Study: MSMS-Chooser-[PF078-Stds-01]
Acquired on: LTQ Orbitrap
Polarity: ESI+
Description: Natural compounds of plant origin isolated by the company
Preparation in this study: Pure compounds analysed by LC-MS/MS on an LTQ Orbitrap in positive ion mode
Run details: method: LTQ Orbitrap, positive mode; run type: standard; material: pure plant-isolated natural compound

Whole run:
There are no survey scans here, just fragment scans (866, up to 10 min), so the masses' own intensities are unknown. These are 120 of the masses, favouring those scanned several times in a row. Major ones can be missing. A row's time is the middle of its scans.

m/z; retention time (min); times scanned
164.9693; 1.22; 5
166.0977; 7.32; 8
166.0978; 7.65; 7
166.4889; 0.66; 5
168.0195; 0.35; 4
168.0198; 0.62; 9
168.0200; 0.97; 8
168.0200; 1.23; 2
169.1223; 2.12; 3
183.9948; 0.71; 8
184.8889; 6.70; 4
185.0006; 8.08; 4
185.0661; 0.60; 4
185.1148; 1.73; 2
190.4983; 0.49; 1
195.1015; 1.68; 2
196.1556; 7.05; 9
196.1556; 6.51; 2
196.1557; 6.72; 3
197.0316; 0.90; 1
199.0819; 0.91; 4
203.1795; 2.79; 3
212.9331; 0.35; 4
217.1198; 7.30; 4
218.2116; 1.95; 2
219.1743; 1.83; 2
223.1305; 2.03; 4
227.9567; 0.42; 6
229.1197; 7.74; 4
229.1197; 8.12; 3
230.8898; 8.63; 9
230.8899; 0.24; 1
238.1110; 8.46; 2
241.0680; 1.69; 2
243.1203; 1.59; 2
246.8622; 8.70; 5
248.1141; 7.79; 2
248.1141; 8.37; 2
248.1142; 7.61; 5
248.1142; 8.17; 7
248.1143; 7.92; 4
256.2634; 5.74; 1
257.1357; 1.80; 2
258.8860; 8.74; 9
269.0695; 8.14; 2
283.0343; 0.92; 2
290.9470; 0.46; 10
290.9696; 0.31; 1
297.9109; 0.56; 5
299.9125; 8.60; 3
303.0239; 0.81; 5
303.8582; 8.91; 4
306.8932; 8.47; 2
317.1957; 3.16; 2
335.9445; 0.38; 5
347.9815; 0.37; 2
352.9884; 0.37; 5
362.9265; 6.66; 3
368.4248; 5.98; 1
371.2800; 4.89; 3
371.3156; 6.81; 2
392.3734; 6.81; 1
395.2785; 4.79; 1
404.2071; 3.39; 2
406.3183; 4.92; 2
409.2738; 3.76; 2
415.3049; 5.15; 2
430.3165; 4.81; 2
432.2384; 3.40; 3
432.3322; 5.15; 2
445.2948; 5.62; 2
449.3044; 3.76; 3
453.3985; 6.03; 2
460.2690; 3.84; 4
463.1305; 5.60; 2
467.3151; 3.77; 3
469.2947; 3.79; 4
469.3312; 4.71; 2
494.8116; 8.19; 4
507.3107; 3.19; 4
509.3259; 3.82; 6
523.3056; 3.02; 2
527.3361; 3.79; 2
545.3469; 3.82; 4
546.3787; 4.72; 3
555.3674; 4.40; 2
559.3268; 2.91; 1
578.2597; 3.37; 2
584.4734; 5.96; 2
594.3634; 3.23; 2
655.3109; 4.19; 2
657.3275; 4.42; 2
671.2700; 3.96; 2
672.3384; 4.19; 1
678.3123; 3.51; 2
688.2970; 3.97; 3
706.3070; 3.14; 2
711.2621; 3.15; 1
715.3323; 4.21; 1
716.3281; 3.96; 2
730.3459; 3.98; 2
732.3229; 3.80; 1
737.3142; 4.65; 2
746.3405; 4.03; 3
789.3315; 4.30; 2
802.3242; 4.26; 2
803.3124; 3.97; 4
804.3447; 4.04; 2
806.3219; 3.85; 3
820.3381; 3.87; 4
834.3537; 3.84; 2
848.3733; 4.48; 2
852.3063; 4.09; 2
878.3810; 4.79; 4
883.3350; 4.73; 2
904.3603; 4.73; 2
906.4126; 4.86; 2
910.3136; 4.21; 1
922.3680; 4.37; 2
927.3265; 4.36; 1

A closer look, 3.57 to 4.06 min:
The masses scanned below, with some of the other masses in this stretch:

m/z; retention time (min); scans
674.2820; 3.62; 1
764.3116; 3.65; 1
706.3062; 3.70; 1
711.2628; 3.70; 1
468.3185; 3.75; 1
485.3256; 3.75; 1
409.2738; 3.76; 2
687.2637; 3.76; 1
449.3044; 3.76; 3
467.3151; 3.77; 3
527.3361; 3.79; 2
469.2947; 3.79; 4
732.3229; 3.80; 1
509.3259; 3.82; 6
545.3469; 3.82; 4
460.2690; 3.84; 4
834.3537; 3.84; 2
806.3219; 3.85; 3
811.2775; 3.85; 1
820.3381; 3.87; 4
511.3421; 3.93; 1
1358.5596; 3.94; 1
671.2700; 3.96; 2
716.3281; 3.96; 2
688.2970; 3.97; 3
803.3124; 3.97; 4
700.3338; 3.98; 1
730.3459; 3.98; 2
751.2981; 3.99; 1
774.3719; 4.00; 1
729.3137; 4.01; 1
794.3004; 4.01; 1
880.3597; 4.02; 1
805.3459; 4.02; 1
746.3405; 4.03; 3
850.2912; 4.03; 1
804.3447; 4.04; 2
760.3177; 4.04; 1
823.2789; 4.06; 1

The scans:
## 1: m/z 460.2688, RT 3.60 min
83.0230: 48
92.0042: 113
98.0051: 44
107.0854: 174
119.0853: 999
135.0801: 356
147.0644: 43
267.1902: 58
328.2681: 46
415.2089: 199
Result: Precursor loses C2H7N to 415.2089. Small ions: 119.0853 C9H11+, 107.0854 C8H11+. No confident formula. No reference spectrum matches.

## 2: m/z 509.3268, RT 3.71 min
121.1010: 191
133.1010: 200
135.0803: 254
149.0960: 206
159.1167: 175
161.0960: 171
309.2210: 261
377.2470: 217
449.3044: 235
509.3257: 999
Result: Best ion formula, uncertain: C32H45O5+. Confidence 0.77.
Peak assignments:
- m/z 121.1010 C9H13+
- m/z 133.1010 C10H13+
- m/z 135.0803 C9H11O+
- m/z 149.0960 C10H13O+
- m/z 159.1167 C12H15+
- m/z 161.0960 C11H13O+
- m/z 309.2210 C22H29O+
- m/z 377.2470 C26H33O2+
- m/z 449.3044 C30H41O3+ (C2H4O2 lost)
- m/z 509.3257 C32H45O5+ (precursor)

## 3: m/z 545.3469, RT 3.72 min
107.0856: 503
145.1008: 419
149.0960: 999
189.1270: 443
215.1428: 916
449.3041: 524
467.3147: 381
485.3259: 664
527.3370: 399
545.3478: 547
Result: The ion is C32H49O7+. Confidence 1.00.
Peak assignments:
- m/z 107.0856 C8H11+
- m/z 145.1008 C11H13+
- m/z 149.0960 C10H13O+
- m/z 189.1270 C13H17O+
- m/z 215.1428 C15H19O+
- m/z 449.3041 C30H41O3+
- m/z 467.3147 C30H43O4+ (C2H6O3 lost)
- m/z 485.3259 C30H45O5+ (C2H4O2 lost)
- m/z 527.3370 C32H47O6+ (H2O lost)
- m/z 545.3478 C32H49O7+ (precursor)

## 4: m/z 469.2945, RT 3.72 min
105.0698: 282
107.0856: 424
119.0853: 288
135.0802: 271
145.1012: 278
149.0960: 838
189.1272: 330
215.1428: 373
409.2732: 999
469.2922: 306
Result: Likely formula C29H40O5 ([M+H]+, ion C29H41O5+). Confidence 0.82.
Peak assignments:
- m/z 105.0698 C8H9+
- m/z 107.0856 C8H11+
- m/z 119.0853 C9H11+
- m/z 135.0802 C9H11O+
- m/z 145.1012 C11H13+
- m/z 149.0960 C10H13O+
- m/z 189.1272 C13H17O+
- m/z 215.1428 C15H19O+
- m/z 409.2732 C27H37O3+ (C2H4O2 lost)
- m/z 469.2922 C29H41O5+ (precursor)

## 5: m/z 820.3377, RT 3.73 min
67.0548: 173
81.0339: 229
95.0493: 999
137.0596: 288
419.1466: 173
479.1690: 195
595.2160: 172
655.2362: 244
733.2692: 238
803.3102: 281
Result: Precursor loses NH3 to 803.3102. Small ions: 81.0339 C5H5O+, 67.0548 C5H7+. No confident formula. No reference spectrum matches.

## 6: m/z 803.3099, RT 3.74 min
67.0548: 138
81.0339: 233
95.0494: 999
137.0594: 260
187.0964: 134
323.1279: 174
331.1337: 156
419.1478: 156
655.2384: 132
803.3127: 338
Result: Small ions: 95.0494 C6H7O+, 81.0339 C5H5O+, 67.0548 C5H7+. No confident formula. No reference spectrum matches.

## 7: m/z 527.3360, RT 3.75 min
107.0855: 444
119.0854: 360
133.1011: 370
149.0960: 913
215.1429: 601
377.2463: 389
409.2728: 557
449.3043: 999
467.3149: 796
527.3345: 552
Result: The ion is C32H47O6+. Confidence 0.93.
Peak assignments:
- m/z 107.0855 C8H11+
- m/z 119.0854 C9H11+
- m/z 133.1011 C10H13+
- m/z 149.0960 C10H13O+
- m/z 215.1429 C15H19O+
- m/z 377.2463 C26H33O2+
- m/z 409.2728 C27H37O3+
- m/z 449.3043 C30H41O3+ (C2H6O3 lost)
- m/z 467.3149 C30H43O4+ (C2H4O2 lost)
- m/z 527.3345 C32H47O6+ (precursor)

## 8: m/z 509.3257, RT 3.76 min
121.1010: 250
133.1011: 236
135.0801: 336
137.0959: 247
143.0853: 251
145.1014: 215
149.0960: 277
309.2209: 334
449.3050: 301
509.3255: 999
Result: Best ion formula, uncertain: C32H45O5+. Confidence 0.77.
Peak assignments:
- m/z 121.1010 C9H13+
- m/z 133.1011 C10H13+
- m/z 135.0801 C9H11O+
- m/z 137.0959 C9H13O+
- m/z 143.0853 C11H11+
- m/z 145.1014 C11H13+
- m/z 149.0960 C10H13O+
- m/z 309.2209 C22H29O+
- m/z 449.3050 C30H41O3+ (C2H4O2 lost)
- m/z 509.3255 C32H45O5+ (precursor)

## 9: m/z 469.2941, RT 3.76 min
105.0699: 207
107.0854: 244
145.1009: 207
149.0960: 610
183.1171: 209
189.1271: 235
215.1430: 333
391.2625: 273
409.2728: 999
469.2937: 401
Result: Likely formula C29H40O5 ([M+H]+, ion C29H41O5+). Confidence 0.82.
Peak assignments:
- m/z 105.0699 C8H9+
- m/z 107.0854 C8H11+
- m/z 145.1009 C11H13+
- m/z 149.0960 C10H13O+
- m/z 183.1171 C14H15+
- m/z 189.1271 C13H17O+
- m/z 215.1430 C15H19O+
- m/z 391.2625 C27H35O2+ (C2H6O3 lost)
- m/z 409.2728 C27H37O3+ (C2H4O2 lost)
- m/z 469.2937 C29H41O5+ (precursor)

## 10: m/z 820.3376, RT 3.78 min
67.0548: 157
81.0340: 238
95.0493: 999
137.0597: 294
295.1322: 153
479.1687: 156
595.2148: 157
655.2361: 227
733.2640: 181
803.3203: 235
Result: Small ions: 81.0340 C5H5O+, 67.0548 C5H7+. No confident formula. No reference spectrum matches.

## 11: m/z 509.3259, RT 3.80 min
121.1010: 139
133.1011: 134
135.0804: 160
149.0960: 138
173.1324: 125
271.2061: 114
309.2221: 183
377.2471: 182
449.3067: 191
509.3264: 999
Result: Best ion formula, uncertain: C32H45O5+. Confidence 0.77.
Peak assignments:
- m/z 121.1010 C9H13+
- m/z 133.1011 C10H13+
- m/z 135.0804 C9H11O+
- m/z 149.0960 C10H13O+
- m/z 173.1324 C13H17+
- m/z 271.2061 C19H27O+
- m/z 309.2221 C22H29O+
- m/z 377.2471 C26H33O2+
- m/z 449.3067 C30H41O3+ (C2H4O2 lost)
- m/z 509.3264 C32H45O5+ (precursor)

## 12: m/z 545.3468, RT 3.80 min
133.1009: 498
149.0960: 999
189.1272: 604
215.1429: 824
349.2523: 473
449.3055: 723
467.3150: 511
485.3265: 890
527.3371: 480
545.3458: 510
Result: Likely formula C32H48O7 ([M+H]+, ion C32H49O7+). Confidence 0.85.
Peak assignments:
- m/z 133.1009 C10H13+
- m/z 149.0960 C10H13O+
- m/z 189.1272 C13H17O+
- m/z 215.1429 C15H19O+
- m/z 349.2523 C25H33O+
- m/z 449.3055 C30H41O3+
- m/z 467.3150 C30H43O4+ (C2H6O3 lost)
- m/z 485.3265 C30H45O5+ (C2H4O2 lost)
- m/z 527.3371 C32H47O6+ (H2O lost)
- m/z 545.3458 C32H49O7+ (precursor)

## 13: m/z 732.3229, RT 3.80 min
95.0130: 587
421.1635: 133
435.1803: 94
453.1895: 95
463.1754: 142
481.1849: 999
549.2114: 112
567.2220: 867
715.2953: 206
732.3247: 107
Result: Likely formula C37H46O14 ([M+NH4]+, ion C37H50NO14+). Confidence 0.80.
Peak assignments:
- m/z 95.0130 C5H3O2+
- m/z 421.1635 C25H25O6+
- m/z 435.1803 C26H27O6+
- m/z 453.1895 C26H29O7+
- m/z 463.1754 C27H27O7+
- m/z 481.1849 C27H29O8+
- m/z 567.2220 C31H35O10+
- m/z 715.2953 C37H47O14+ (NH3 lost)
- m/z 732.3247 C37H50NO14+ (precursor)
Structure candidates for C37H46O14 [M+NH4]+, most likely first:
- C=C1C(C2(C)C(OC(C)=O)CC(=O)OCC3(C)OC(=O)CC32)C(OC=O)C(OC(=O)C(OC(C)=O)C(C)CC)C2(C)C(c3ccoc3)CC3OC132 0.19
- not listed 0.81

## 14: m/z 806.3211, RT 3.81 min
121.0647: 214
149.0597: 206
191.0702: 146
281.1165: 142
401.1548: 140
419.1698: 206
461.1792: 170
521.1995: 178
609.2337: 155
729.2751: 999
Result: Likely formula C39H48O17 ([M+NH4]+, ion C39H52NO17+). Confidence 0.98.
Peak assignments:
- m/z 121.0647 C8H9O+
- m/z 149.0597 C9H9O2+
- m/z 191.0702 C11H11O3+
- m/z 281.1165 C18H17O3+
- m/z 401.1548 C29H21O2+
- m/z 419.1698 C22H27O8+
- m/z 461.1792 C24H29O9+
- m/z 521.1995 C26H33O11+
- m/z 609.2337 C33H37O11+
- m/z 729.2751 C37H45O15+ (C2H7NO2 lost)

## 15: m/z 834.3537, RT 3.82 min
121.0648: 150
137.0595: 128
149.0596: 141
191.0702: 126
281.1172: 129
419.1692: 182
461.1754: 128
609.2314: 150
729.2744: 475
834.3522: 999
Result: No confident formula. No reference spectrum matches.

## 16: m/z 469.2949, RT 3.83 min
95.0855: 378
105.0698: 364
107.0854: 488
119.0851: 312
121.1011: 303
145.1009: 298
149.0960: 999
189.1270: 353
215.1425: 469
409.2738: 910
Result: Likely formula C29H40O5 ([M+H]+, ion C29H41O5+). Confidence 0.82.
Peak assignments:
- m/z 95.0855 C7H11+
- m/z 105.0698 C8H9+
- m/z 107.0854 C8H11+
- m/z 119.0851 C9H11+
- m/z 121.1011 C9H13+
- m/z 145.1009 C11H13+
- m/z 149.0960 C10H13O+
- m/z 189.1270 C13H17O+
- m/z 215.1425 C15H19O+
- m/z 409.2738 C27H37O3+ (C2H4O2 lost)

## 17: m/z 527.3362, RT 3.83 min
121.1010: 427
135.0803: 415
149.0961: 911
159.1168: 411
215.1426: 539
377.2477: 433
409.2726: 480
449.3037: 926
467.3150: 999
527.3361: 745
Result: Elutes with scan 12, and together they fit one molecule, C32H48O7, as [M+H]+ there and [M+H-H2O]+ here. The ion is then C32H47O6+.
Peak assignments:
- m/z 121.1010 C9H13+
- m/z 135.0803 C9H11O+
- m/z 149.0961 C10H13O+
- m/z 159.1168 C12H15+
- m/z 215.1426 C15H19O+
- m/z 377.2477 C26H33O2+
- m/z 409.2726 C27H37O3+
- m/z 449.3037 C30H41O3+ (C2H6O3 lost)
- m/z 467.3150 C30H43O4+ (C2H4O2 lost)
- m/z 527.3361 C32H47O6+ (precursor)

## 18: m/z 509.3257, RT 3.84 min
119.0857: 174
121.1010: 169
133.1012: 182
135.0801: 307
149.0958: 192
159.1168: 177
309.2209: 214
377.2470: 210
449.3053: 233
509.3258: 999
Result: Best ion formula, uncertain: C32H45O5+. Confidence 0.77.
Peak assignments:
- m/z 119.0857 C9H11+
- m/z 121.1010 C9H13+
- m/z 133.1012 C10H13+
- m/z 135.0801 C9H11O+
- m/z 149.0958 C10H13O+
- m/z 159.1168 C12H15+
- m/z 309.2209 C22H29O+
- m/z 377.2470 C26H33O2+
- m/z 449.3053 C30H41O3+ (C2H4O2 lost)
- m/z 509.3258 C32H45O5+ (precursor)

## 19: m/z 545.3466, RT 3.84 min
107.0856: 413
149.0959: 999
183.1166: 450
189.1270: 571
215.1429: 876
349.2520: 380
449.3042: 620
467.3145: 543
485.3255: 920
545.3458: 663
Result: Likely formula C32H48O7 ([M+H]+, ion C32H49O7+). Confidence 0.85.
Peak assignments:
- m/z 107.0856 C8H11+
- m/z 149.0959 C10H13O+
- m/z 183.1166 C14H15+
- m/z 189.1270 C13H17O+
- m/z 215.1429 C15H19O+
- m/z 349.2520 C25H33O+
- m/z 449.3042 C30H41O3+
- m/z 467.3145 C30H43O4+ (C2H6O3 lost)
- m/z 485.3255 C30H45O5+ (C2H4O2 lost)
- m/z 545.3458 C32H49O7+ (precursor)

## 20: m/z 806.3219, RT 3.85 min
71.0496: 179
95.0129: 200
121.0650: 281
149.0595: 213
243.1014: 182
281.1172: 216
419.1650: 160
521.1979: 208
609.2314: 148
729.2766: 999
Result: Likely formula C39H48O17 ([M+NH4]+, ion C39H52NO17+). Confidence 0.97.
Peak assignments:
- m/z 71.0496 C4H7O+
- m/z 95.0129 C5H3O2+
- m/z 121.0650 C8H9O+
- m/z 149.0595 C9H9O2+
- m/z 243.1014 C15H15O3+
- m/z 281.1172 C18H17O3+
- m/z 419.1650 C29H23O3+
- m/z 521.1979 C26H33O11+
- m/z 609.2314 C33H37O11+
- m/z 729.2766 C37H45O15+ (C2H7NO2 lost)

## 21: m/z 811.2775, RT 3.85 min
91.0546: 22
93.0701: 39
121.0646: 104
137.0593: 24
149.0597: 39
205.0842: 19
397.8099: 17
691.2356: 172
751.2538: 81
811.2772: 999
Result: Elutes with scan 14, and together they fit one molecule, C39H48O17, as [M+NH4]+ there and [M+Na]+ here. So this ion is probably C39H48NaO17+.
Peak assignments:
- m/z 91.0546 C7H7+
- m/z 93.0701 C7H9+
- m/z 121.0646 C8H9O+
- m/z 137.0593 C8H9O2+
- m/z 149.0597 C9H9O2+
- m/z 205.0842 C10H14NaO3+
- m/z 751.2538 C37H44NaO15+ (C2H4O2 lost)
- m/z 811.2772 C39H48NaO17+ (precursor)

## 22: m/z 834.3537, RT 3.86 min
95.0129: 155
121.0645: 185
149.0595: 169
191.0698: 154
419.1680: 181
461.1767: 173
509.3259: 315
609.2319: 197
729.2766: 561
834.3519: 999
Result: Small ions: 95.0129 C5H3O2+. No confident formula. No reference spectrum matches.

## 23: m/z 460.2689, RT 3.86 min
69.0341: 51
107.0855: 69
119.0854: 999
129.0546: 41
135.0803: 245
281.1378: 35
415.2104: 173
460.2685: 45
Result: Precursor loses C2H7N to 415.2104. Formula candidates: C26H38NO6+ 0.59. Assuming C26H38NO6+: fragment formulas: 415.2104 C24H31O6+, 135.0803 C9H11O+, 129.0546 C6H9O3+, 119.0854 C9H11+, 107.0855 C8H11+, 69.0341 C4H5O+. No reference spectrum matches.

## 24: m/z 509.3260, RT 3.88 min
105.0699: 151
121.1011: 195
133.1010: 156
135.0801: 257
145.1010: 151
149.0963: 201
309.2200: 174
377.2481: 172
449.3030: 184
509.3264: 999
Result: Best ion formula, uncertain: C32H45O5+. Confidence 0.77.
Peak assignments:
- m/z 105.0699 C8H9+
- m/z 121.1011 C9H13+
- m/z 133.1010 C10H13+
- m/z 135.0801 C9H11O+
- m/z 145.1010 C11H13+
- m/z 149.0963 C10H13O+
- m/z 309.2200 C22H29O+
- m/z 377.2481 C26H33O2+
- m/z 449.3030 C30H41O3+ (C2H4O2 lost)
- m/z 509.3264 C32H45O5+ (precursor)

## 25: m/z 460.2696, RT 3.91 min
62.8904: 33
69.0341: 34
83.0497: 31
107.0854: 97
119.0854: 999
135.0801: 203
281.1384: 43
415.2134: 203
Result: Precursor loses C2H7N to 415.2134. Formula candidates: C26H38NO6+ 0.51. Assuming C26H38NO6+: fragment formulas: 415.2134 C24H31O6+, 281.1384 C15H21O5+, 135.0801 C9H11O+, 119.0854 C9H11+, 107.0854 C8H11+. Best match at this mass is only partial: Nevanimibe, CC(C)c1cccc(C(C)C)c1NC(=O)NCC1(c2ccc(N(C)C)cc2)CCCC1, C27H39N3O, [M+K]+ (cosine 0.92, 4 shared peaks).

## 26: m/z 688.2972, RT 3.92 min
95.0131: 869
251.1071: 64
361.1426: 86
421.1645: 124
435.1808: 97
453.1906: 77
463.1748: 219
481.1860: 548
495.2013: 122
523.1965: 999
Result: Likely formula C35H42O13 ([M+NH4]+, ion C35H46NO13+). Confidence 0.99.
Peak assignments:
- m/z 95.0131 C5H3O2+
- m/z 251.1071 C17H15O2+
- m/z 361.1426 C23H21O4+
- m/z 421.1645 C25H25O6+
- m/z 435.1808 C26H27O6+
- m/z 453.1906 C26H29O7+
- m/z 463.1748 C27H27O7+
- m/z 481.1860 C27H29O8+
- m/z 495.2013 C28H31O8+
- m/z 523.1965 C29H31O9+

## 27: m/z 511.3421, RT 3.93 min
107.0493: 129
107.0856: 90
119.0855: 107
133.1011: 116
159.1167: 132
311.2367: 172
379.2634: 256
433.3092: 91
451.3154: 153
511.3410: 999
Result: Small ions: 159.1167 C12H15+, 133.1011 C10H13+, 119.0855 C9H11+, 107.0856 C8H11+. No confident formula. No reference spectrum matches.

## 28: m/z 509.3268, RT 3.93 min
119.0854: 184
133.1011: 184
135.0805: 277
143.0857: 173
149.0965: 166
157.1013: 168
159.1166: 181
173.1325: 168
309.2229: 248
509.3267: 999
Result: Best ion formula, uncertain: C32H45O5+. Confidence 0.77.
Peak assignments:
- m/z 119.0854 C9H11+
- m/z 133.1011 C10H13+
- m/z 135.0805 C9H11O+
- m/z 143.0857 C11H11+
- m/z 149.0965 C10H13O+
- m/z 157.1013 C12H13+
- m/z 159.1166 C12H15+
- m/z 173.1325 C13H17+
- m/z 309.2229 C22H29O+
- m/z 509.3267 C32H45O5+ (precursor)

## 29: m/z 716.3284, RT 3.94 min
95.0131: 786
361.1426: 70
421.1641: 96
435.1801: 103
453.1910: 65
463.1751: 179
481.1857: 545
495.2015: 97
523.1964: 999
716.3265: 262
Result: [M+NH4]+ of C37H46O13; a weak lead is COC(=O)CC1C2(C)CC34OC5(C)OC67C(CC(=O)OC6C3(OC(=O)C(C)C)C2OC(=O)C(C)C)C(C)(C(=O)c2ccoc2)CCC7(O5)C14C or something close to it. Confidence 0.51.
Peak assignments:
- m/z 95.0131 C5H3O2+
- m/z 361.1426 C23H21O4+
- m/z 421.1641 C25H25O6+
- m/z 435.1801 C26H27O6+
- m/z 453.1910 C26H29O7+
- m/z 463.1751 C27H27O7+
- m/z 481.1857 C27H29O8+
- m/z 495.2015 C28H31O8+
- m/z 523.1964 C29H31O9+
- m/z 716.3265 C37H50NO13+ (precursor)
Structure candidates for C37H46O13 [M+NH4]+, most likely first:
- COC(=O)CC1C2(C)CC34OC5(C)OC67C(CC(=O)OC6C3(OC(=O)C(C)C)C2OC(=O)C(C)C)C(C)(C(=O)c2ccoc2)CCC7(O5)C14C 0.18
- COC(=O)CC12C(C)C34CCC(C)(C(=O)c5ccoc5)C5CC(=O)OC6C53OC(C)(O4)OC13CC2(C)C(OC(=O)C(C)C)C63OC(=O)C(C)C 0.11
- not listed 0.71

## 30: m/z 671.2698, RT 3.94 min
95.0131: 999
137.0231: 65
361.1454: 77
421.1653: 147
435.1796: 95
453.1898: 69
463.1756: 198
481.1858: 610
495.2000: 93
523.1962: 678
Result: Appears at about the same time as scan 26, and together they fit one molecule, C35H42O13, as [M+NH4]+ there and [M+H]+ here. That would make the ion C35H43O13+.
Peak assignments:
- m/z 95.0131 C5H3O2+
- m/z 137.0231 C7H5O3+
- m/z 361.1454 C23H21O4+
- m/z 421.1653 C25H25O6+
- m/z 435.1796 C26H27O6+
- m/z 453.1898 C26H29O7+
- m/z 463.1756 C27H27O7+
- m/z 481.1858 C27H29O8+
- m/z 495.2000 C28H31O8+
- m/z 523.1962 C29H31O9+

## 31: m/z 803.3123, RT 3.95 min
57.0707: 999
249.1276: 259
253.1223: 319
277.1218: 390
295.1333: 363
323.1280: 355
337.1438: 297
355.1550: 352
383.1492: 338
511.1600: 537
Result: Small ions: 57.0707 C4H9+. No confident formula. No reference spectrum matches.

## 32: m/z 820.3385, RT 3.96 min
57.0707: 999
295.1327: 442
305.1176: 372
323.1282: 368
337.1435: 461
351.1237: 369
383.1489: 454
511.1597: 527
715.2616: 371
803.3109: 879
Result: Precursor loses NH3 to 803.3109. Small ions: 57.0707 C4H9+. No confident formula. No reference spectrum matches.

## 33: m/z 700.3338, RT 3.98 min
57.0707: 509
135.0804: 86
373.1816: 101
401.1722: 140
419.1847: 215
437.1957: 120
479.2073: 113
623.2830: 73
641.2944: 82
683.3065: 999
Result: Precursor loses NH3 to 683.3065. Small ions: 57.0707 C4H9+. Formula candidates: C37H50NO12+ 0.50; C38H54NO7S2+ 0.10. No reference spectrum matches.

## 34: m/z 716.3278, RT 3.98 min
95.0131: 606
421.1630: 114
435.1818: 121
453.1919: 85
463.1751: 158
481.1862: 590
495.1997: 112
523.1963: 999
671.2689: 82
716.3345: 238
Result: [M+NH4]+ of C37H46O13; a weak lead is COC(=O)CC1C2(C)CC34OC5(C)OC67C(CC(=O)OC6C3(OC(=O)C(C)C)C2OC(=O)C(C)C)C(C)(C(=O)c2ccoc2)CCC7(O5)C14C or something close to it. Confidence 0.51.
Peak assignments:
- m/z 95.0131 C5H3O2+
- m/z 421.1630 C25H25O6+
- m/z 435.1818 C26H27O6+
- m/z 453.1919 C26H29O7+
- m/z 463.1751 C27H27O7+
- m/z 481.1862 C27H29O8+
- m/z 495.1997 C28H31O8+
- m/z 523.1963 C29H31O9+
- m/z 671.2689 C35H43O13+ (C2H7N lost)
- m/z 716.3345 C37H50NO13+ (precursor)
Structure candidates for C37H46O13 [M+NH4]+, most likely first:
- COC(=O)CC1C2(C)CC34OC5(C)OC67C(CC(=O)OC6C3(OC(=O)C(C)C)C2OC(=O)C(C)C)C(C)(C(=O)c2ccoc2)CCC7(O5)C14C 0.18
- COC(=O)CC12C(C)C34CCC(C)(C(=O)c5ccoc5)C5CC(=O)OC6C53OC(C)(O4)OC13CC2(C)C(OC(=O)C(C)C)C63OC(=O)C(C)C 0.11
- not listed 0.71

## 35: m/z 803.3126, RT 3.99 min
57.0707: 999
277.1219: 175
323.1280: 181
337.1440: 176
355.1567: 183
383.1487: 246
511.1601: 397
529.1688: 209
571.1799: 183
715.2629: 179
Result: Small ions: 57.0707 C4H9+. No confident formula. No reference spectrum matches.

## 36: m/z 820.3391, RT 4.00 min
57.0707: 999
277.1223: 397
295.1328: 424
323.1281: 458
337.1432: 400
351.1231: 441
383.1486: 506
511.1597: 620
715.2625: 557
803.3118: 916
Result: Precursor loses NH3 to 803.3118. Small ions: 57.0707 C4H9+. No confident formula. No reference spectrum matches.

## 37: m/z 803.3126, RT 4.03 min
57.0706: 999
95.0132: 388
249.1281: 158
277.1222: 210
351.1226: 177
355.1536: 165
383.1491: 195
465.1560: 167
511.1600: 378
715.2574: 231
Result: Small ions: 95.0132 C5H3O2+, 57.0706 C4H9+. No confident formula. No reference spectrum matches.

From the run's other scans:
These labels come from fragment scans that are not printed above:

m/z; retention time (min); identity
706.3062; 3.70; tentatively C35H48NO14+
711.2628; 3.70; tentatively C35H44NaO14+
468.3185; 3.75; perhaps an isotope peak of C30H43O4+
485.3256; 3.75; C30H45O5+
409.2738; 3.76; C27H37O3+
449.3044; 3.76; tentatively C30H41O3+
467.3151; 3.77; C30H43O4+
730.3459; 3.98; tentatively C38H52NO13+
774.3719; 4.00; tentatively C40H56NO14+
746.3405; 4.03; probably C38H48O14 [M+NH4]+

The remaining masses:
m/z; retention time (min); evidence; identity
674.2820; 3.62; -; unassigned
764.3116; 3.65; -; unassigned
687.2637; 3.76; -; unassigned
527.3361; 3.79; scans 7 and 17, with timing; probably [M+H-H2O]+ of the molecule that gives 545.3469 (C32H48O7)
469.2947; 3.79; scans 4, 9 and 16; probably C29H40O5 [M+H]+
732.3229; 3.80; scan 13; probably C37H46O14 [M+NH4]+
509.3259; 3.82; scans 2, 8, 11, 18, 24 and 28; tentatively C32H45O5+
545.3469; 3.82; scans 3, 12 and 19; probably C32H48O7 [M+H]+
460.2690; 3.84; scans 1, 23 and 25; unassigned
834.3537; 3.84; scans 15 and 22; unassigned
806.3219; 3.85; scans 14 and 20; probably C39H48O17 [M+NH4]+
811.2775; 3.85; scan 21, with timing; probably [M+Na]+ of the molecule that gives 806.3219 (C39H48O17)
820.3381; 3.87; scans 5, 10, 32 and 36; unassigned
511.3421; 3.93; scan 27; unassigned
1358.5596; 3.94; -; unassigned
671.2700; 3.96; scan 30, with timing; probably [M+H]+ of the molecule that gives 688.2970 (C35H42O13)
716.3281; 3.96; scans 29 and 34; tentatively COC(=O)CC1C2(C)CC34OC5(C)OC67C(CC(=O)OC6C3(OC(=O)C(C)C)C2OC(=O)C(C)C)C(C)(C(=O)c2ccoc2)CCC7(O5)C14C or an isomer, C37H46O13 [M+NH4]+
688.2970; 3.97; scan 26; probably C35H42O13 [M+NH4]+
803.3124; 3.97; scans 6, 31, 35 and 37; unassigned
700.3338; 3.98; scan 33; unassigned
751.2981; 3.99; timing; probably [M+Na]+ of the molecule that gives 746.3405 (C38H48O14)
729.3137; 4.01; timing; probably [M+H]+ of the molecule that gives 746.3405 (C38H48O14)
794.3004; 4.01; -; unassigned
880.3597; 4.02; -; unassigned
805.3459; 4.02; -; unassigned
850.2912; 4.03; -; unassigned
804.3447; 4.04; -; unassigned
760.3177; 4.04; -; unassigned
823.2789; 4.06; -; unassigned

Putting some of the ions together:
- At 3.82 min, 2 masses probably come from one molecule, C32H48O7: 545.3469 [M+H]+ and 527.3361 [M+H-H2O]+.
- At 3.85 min, 2 masses probably come from one molecule, C39H48O17: 806.3219 [M+NH4]+ and 811.2775 [M+Na]+.
- At 3.97 min, 2 masses probably come from one molecule, C35H42O13: 688.2970 [M+NH4]+ and 671.2700 [M+H]+.
- At 4.03 min, 3 masses probably come from one molecule, C38H48O14: 746.3405 [M+NH4]+, 729.3137 [M+H]+ and 751.2981 [M+Na]+.